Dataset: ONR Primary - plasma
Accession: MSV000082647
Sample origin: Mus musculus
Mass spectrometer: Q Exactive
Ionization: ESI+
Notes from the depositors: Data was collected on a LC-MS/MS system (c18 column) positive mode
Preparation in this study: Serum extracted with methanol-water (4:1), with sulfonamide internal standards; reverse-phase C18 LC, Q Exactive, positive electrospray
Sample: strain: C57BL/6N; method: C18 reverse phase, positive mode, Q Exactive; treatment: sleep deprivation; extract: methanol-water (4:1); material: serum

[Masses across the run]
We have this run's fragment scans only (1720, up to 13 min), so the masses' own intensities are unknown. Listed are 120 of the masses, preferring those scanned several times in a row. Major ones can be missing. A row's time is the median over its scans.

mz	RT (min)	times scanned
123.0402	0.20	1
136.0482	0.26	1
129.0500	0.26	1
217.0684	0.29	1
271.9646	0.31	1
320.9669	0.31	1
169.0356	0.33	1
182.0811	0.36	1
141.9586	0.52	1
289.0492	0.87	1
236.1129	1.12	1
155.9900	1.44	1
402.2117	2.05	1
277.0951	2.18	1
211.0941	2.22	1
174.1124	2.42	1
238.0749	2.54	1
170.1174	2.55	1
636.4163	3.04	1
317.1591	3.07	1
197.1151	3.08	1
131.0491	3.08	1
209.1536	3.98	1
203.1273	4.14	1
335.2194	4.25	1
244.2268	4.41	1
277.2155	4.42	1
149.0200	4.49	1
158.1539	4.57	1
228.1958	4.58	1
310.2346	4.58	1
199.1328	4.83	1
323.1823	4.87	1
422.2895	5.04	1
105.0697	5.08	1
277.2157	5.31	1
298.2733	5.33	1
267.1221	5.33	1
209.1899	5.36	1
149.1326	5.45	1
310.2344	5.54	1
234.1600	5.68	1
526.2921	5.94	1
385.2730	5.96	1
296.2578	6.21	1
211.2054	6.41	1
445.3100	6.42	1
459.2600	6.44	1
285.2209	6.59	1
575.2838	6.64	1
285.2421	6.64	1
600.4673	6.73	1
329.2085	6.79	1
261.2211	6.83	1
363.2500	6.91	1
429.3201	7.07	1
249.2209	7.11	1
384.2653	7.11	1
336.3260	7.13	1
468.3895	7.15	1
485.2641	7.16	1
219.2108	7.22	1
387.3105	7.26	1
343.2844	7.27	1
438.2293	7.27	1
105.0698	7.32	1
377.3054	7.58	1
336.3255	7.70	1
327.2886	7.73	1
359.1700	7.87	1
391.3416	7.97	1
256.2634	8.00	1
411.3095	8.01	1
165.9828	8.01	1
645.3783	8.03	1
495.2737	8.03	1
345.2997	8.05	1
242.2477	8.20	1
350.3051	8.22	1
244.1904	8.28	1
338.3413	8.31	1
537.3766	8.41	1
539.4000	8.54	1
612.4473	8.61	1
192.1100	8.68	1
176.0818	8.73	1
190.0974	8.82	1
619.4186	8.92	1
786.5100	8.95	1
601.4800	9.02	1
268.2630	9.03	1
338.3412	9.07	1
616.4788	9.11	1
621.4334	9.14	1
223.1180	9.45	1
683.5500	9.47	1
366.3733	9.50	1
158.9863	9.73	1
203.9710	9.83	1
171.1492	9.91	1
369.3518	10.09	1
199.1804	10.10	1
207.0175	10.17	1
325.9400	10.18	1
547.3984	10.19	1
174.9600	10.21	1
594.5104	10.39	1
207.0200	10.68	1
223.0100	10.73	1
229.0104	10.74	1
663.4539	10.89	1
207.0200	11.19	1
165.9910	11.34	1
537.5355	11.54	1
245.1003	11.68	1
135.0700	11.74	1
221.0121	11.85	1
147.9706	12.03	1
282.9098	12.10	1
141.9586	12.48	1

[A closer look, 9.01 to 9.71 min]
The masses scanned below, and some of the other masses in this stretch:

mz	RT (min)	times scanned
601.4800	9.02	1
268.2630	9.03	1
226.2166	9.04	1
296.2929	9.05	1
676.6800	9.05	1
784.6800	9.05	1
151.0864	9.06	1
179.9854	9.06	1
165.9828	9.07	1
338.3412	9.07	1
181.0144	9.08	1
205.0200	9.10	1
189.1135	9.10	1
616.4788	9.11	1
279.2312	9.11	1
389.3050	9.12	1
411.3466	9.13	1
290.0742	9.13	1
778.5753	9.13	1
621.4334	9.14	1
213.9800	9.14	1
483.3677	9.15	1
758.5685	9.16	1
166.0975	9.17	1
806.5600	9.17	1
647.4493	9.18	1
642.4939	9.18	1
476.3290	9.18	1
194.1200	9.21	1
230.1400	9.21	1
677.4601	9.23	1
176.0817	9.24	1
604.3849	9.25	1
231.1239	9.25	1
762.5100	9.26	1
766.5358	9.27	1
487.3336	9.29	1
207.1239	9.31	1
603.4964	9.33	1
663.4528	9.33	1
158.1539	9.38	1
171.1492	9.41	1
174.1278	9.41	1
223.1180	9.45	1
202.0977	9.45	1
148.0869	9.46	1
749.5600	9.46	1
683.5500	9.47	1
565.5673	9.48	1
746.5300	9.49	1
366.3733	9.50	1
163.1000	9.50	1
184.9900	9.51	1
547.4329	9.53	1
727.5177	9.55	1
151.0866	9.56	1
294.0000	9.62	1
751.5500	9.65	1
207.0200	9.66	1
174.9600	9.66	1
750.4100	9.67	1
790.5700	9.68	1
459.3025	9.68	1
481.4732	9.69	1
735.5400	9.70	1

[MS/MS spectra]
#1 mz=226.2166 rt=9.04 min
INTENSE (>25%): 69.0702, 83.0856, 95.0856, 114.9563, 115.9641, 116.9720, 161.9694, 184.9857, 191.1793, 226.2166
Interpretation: Composition C14H28NO+; not identified further. Confidence 0.95.

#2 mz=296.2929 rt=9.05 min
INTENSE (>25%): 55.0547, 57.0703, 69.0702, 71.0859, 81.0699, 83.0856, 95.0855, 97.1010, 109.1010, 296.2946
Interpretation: Composition C19H38NO+; not identified further. Confidence 1.00.

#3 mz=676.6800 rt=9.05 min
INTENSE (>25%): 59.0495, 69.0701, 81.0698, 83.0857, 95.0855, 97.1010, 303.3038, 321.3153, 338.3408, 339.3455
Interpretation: Best ion formula, uncertain: C44H87N2O2+. What was isolated is the M+1 isotope of that ion. Confidence 0.83.

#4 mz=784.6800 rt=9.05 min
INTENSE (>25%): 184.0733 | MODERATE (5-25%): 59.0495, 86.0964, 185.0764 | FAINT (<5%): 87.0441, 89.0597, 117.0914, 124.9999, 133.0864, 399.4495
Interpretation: By mass alone: 86.0964 C5H12N+, 59.0495 C3H7O+.

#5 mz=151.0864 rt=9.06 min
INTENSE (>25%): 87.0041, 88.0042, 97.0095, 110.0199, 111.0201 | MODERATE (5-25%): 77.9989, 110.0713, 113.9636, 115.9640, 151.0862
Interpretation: Best ion formula, uncertain: C8H11N2O+. Some main peaks are unassigned, so the spectrum may be mixed.

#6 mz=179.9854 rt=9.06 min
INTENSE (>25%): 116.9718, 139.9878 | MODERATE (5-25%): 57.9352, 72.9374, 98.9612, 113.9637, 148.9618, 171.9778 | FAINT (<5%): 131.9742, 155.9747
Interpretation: Reads as iron adduct ion (FeC5H6N3O+). Confidence 0.97.

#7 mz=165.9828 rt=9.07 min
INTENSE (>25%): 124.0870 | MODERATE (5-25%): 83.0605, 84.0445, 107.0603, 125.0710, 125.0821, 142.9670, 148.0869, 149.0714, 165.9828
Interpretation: Unknown.

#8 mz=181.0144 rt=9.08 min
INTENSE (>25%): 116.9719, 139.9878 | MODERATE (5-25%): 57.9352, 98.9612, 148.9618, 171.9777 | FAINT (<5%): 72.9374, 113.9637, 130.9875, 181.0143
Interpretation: Likely inorganic or metal-containing ion. Confidence 0.80.

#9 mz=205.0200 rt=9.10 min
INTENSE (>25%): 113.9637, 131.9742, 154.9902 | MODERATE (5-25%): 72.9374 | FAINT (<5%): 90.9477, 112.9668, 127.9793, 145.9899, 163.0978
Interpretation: Likely inorganic or metal-containing ion. Confidence 0.80.

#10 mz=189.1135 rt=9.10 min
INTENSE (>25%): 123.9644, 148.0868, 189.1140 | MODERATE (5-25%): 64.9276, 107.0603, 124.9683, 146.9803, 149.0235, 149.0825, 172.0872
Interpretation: Composition C10H13N4+; not identified further. A better scan would help confirm this. Confidence 0.98.

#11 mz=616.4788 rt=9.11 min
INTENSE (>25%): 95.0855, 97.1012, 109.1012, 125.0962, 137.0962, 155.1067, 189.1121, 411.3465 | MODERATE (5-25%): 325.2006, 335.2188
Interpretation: Best ion formula, uncertain: C34H66NO8+.

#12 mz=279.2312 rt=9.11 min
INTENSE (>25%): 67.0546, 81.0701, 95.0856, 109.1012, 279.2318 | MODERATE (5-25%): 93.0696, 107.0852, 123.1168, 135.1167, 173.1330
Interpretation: Composition C18H31O2+; not identified further. Confidence 1.00. Likely class: Fatty Acyls.

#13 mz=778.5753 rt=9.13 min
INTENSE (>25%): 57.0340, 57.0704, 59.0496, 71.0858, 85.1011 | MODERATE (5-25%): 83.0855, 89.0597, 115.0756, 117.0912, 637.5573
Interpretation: Best ion formula, uncertain: C45H81NO7P+. A better scan would help confirm this. Confidence 0.77.

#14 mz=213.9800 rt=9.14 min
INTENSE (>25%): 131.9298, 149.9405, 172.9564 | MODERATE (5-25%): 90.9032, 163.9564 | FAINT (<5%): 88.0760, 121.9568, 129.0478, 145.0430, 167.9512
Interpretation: Likely inorganic or metal-containing ion. Confidence 0.80.

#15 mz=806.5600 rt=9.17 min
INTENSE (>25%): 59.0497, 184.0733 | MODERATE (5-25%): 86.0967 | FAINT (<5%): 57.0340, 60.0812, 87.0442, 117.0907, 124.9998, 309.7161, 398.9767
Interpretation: By mass alone: 86.0967 C5H12N+, 59.0497 C3H7O+.

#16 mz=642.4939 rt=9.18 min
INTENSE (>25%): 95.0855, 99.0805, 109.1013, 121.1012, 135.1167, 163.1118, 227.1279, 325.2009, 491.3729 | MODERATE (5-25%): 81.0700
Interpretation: Likely formula C36H64O8 ([M+NH4]+, ion C36H68NO8+). Confidence 0.89.

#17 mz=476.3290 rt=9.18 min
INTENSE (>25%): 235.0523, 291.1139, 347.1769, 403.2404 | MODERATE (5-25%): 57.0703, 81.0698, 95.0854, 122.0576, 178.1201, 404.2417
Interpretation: Best ion formula, uncertain: C28H47NO3P+. Confidence 0.72. Likely class: Benzene and substituted derivatives.
Structure candidates for C28H43O3P [M+NH4]+, most likely first: bis(2,4-ditert-butylphenyl) hydrogen phosphite, CC(C)(C)c1ccc(OP(O)Oc2ccc(C(C)(C)C)cc2C(C)(C)C)c(C(C)(C)C)c1 (44%); none of these (56%)

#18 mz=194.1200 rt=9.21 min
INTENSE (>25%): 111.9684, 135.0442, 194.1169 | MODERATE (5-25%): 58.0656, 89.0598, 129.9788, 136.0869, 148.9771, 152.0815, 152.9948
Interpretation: By mass alone: 89.0598 C4H9O2+, 58.0656 C3H8N+. Commonly read as 89.0598 (polyethylene glycol unit), though other structures fit.

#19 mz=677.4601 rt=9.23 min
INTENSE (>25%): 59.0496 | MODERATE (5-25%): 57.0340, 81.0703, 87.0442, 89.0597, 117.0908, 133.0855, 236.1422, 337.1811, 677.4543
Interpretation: Likely formula C37H66O9 ([M+Na]+, ion C37H66NaO9+). A better scan would help confirm this. Confidence 0.75.

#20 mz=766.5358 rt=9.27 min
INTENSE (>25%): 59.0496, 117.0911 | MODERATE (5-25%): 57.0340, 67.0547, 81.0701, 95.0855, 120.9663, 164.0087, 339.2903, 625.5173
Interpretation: Composition C43H77NO8P+; not identified further. Confidence 0.92.

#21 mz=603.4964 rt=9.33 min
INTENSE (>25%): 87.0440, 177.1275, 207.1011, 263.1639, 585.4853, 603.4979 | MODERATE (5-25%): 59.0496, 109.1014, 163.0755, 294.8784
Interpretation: Formula only (level 4): C38H66O5, [M+H]+.

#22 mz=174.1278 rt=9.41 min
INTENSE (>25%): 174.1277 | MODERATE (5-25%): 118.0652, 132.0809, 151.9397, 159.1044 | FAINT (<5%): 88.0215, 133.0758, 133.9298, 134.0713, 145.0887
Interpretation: Likely formula C12H15N ([M+H]+, ion C12H16N+). Confidence 0.90.
Structure candidates for C12H15N [M+H]+, most likely first: 2,2,4-Trimethyl-1,2-dihydroquinoline, CC1=CC(C)(C)Nc2ccccc21 (28%); none of these (72%)

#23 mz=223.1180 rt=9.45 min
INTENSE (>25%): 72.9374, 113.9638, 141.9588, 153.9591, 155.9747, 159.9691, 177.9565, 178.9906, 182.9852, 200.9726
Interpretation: Best ion formula, uncertain: C9H19O6+. This spectrum alone may not be enough to confirm it. Some main peaks are unassigned, so the spectrum may be mixed.

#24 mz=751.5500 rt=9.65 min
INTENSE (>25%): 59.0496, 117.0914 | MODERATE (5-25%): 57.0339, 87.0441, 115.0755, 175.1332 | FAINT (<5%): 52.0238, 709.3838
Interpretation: Tentative formulas, best first: C47H75O7+, score 0.64; C40H80O10P+, score 0.19. If right, neutral C47H74O7, [M+H]+. By mass alone: 117.0914 C6H13O2+, 115.0755 C6H11O2+, 87.0441 C4H7O2+, 59.0496 C3H7O+, 57.0339 C3H5O+.

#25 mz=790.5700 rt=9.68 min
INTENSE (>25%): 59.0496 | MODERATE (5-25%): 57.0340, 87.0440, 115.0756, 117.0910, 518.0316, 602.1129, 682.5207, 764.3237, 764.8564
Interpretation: By mass alone: 117.0910 C6H13O2+, 115.0756 C6H11O2+, 87.0440 C4H7O2+, 59.0496 C3H7O+, 57.0340 C3H5O+.

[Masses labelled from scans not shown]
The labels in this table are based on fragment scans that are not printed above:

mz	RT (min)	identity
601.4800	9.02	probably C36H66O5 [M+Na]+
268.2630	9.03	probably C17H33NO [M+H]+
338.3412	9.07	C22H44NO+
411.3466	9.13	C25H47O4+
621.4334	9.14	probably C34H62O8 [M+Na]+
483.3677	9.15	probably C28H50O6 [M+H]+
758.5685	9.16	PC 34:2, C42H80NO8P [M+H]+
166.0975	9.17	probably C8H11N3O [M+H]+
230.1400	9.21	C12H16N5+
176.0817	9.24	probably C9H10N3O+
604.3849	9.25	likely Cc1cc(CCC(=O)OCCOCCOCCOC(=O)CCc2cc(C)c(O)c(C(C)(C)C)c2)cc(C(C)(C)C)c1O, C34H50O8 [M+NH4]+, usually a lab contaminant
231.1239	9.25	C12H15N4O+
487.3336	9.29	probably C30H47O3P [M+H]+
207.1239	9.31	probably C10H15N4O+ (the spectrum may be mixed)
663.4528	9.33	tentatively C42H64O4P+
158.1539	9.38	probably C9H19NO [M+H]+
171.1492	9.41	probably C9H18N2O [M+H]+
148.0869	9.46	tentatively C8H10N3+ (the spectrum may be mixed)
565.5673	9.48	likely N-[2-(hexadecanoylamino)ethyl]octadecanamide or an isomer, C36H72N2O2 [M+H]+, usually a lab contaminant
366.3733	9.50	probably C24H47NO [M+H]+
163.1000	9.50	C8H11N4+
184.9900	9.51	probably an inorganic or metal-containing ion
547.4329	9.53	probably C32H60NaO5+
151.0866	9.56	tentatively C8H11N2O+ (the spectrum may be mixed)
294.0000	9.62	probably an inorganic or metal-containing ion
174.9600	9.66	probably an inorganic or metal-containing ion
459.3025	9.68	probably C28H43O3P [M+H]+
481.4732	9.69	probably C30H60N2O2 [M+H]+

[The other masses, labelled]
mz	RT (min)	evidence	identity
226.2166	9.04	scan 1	C14H28NO+
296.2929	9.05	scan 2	C19H38NO+
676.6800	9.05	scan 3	perhaps an isotope peak of C44H87N2O2+
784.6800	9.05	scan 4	unknown
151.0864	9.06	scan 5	tentatively C8H11N2O+ (the spectrum may be mixed)
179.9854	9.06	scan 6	probably an iron adduct ion
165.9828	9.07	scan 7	unknown
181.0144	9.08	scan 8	probably an inorganic or metal-containing ion
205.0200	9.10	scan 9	probably an inorganic or metal-containing ion
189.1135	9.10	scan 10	probably C10H13N4+
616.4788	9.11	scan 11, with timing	probably [M+NH4]+ of the molecule that gives 621.4334 (C34H62O8)
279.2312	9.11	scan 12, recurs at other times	C18H31O2+ (perhaps background, or a peak's tail)
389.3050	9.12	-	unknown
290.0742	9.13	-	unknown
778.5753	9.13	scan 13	tentatively C45H81NO7P+
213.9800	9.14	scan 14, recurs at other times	probably an inorganic or metal-containing ion (perhaps background, or a peak's tail)
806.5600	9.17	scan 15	unknown
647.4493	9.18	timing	probably [M+Na]+ of the molecule that gives 642.4939 (C36H64O8)
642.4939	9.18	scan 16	probably C36H64O8 [M+NH4]+
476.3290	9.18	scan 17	tentatively C28H47NO3P+
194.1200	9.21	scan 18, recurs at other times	unknown (perhaps background, or a peak's tail)
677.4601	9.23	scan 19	probably C37H66O9 [M+Na]+
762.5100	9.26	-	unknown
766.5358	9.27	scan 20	C43H77NO8P+
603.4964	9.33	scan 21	probably C38H66O5 [M+H]+
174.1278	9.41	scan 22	probably C12H15N [M+H]+
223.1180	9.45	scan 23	tentatively C9H19O6+ (the spectrum may be mixed)
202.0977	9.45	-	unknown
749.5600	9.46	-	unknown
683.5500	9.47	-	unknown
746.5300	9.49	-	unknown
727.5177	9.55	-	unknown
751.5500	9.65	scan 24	unknown
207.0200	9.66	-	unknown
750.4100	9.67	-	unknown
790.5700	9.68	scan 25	unknown
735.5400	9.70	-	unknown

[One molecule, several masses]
- At 9.14 min, 2 masses probably come from one molecule, C34H62O8: 621.4334 [M+Na]+ and 616.4788 [M+NH4]+.
- At 9.18 min, 2 masses probably come from one molecule, C36H64O8: 642.4939 [M+NH4]+ and 647.4493 [M+Na]+.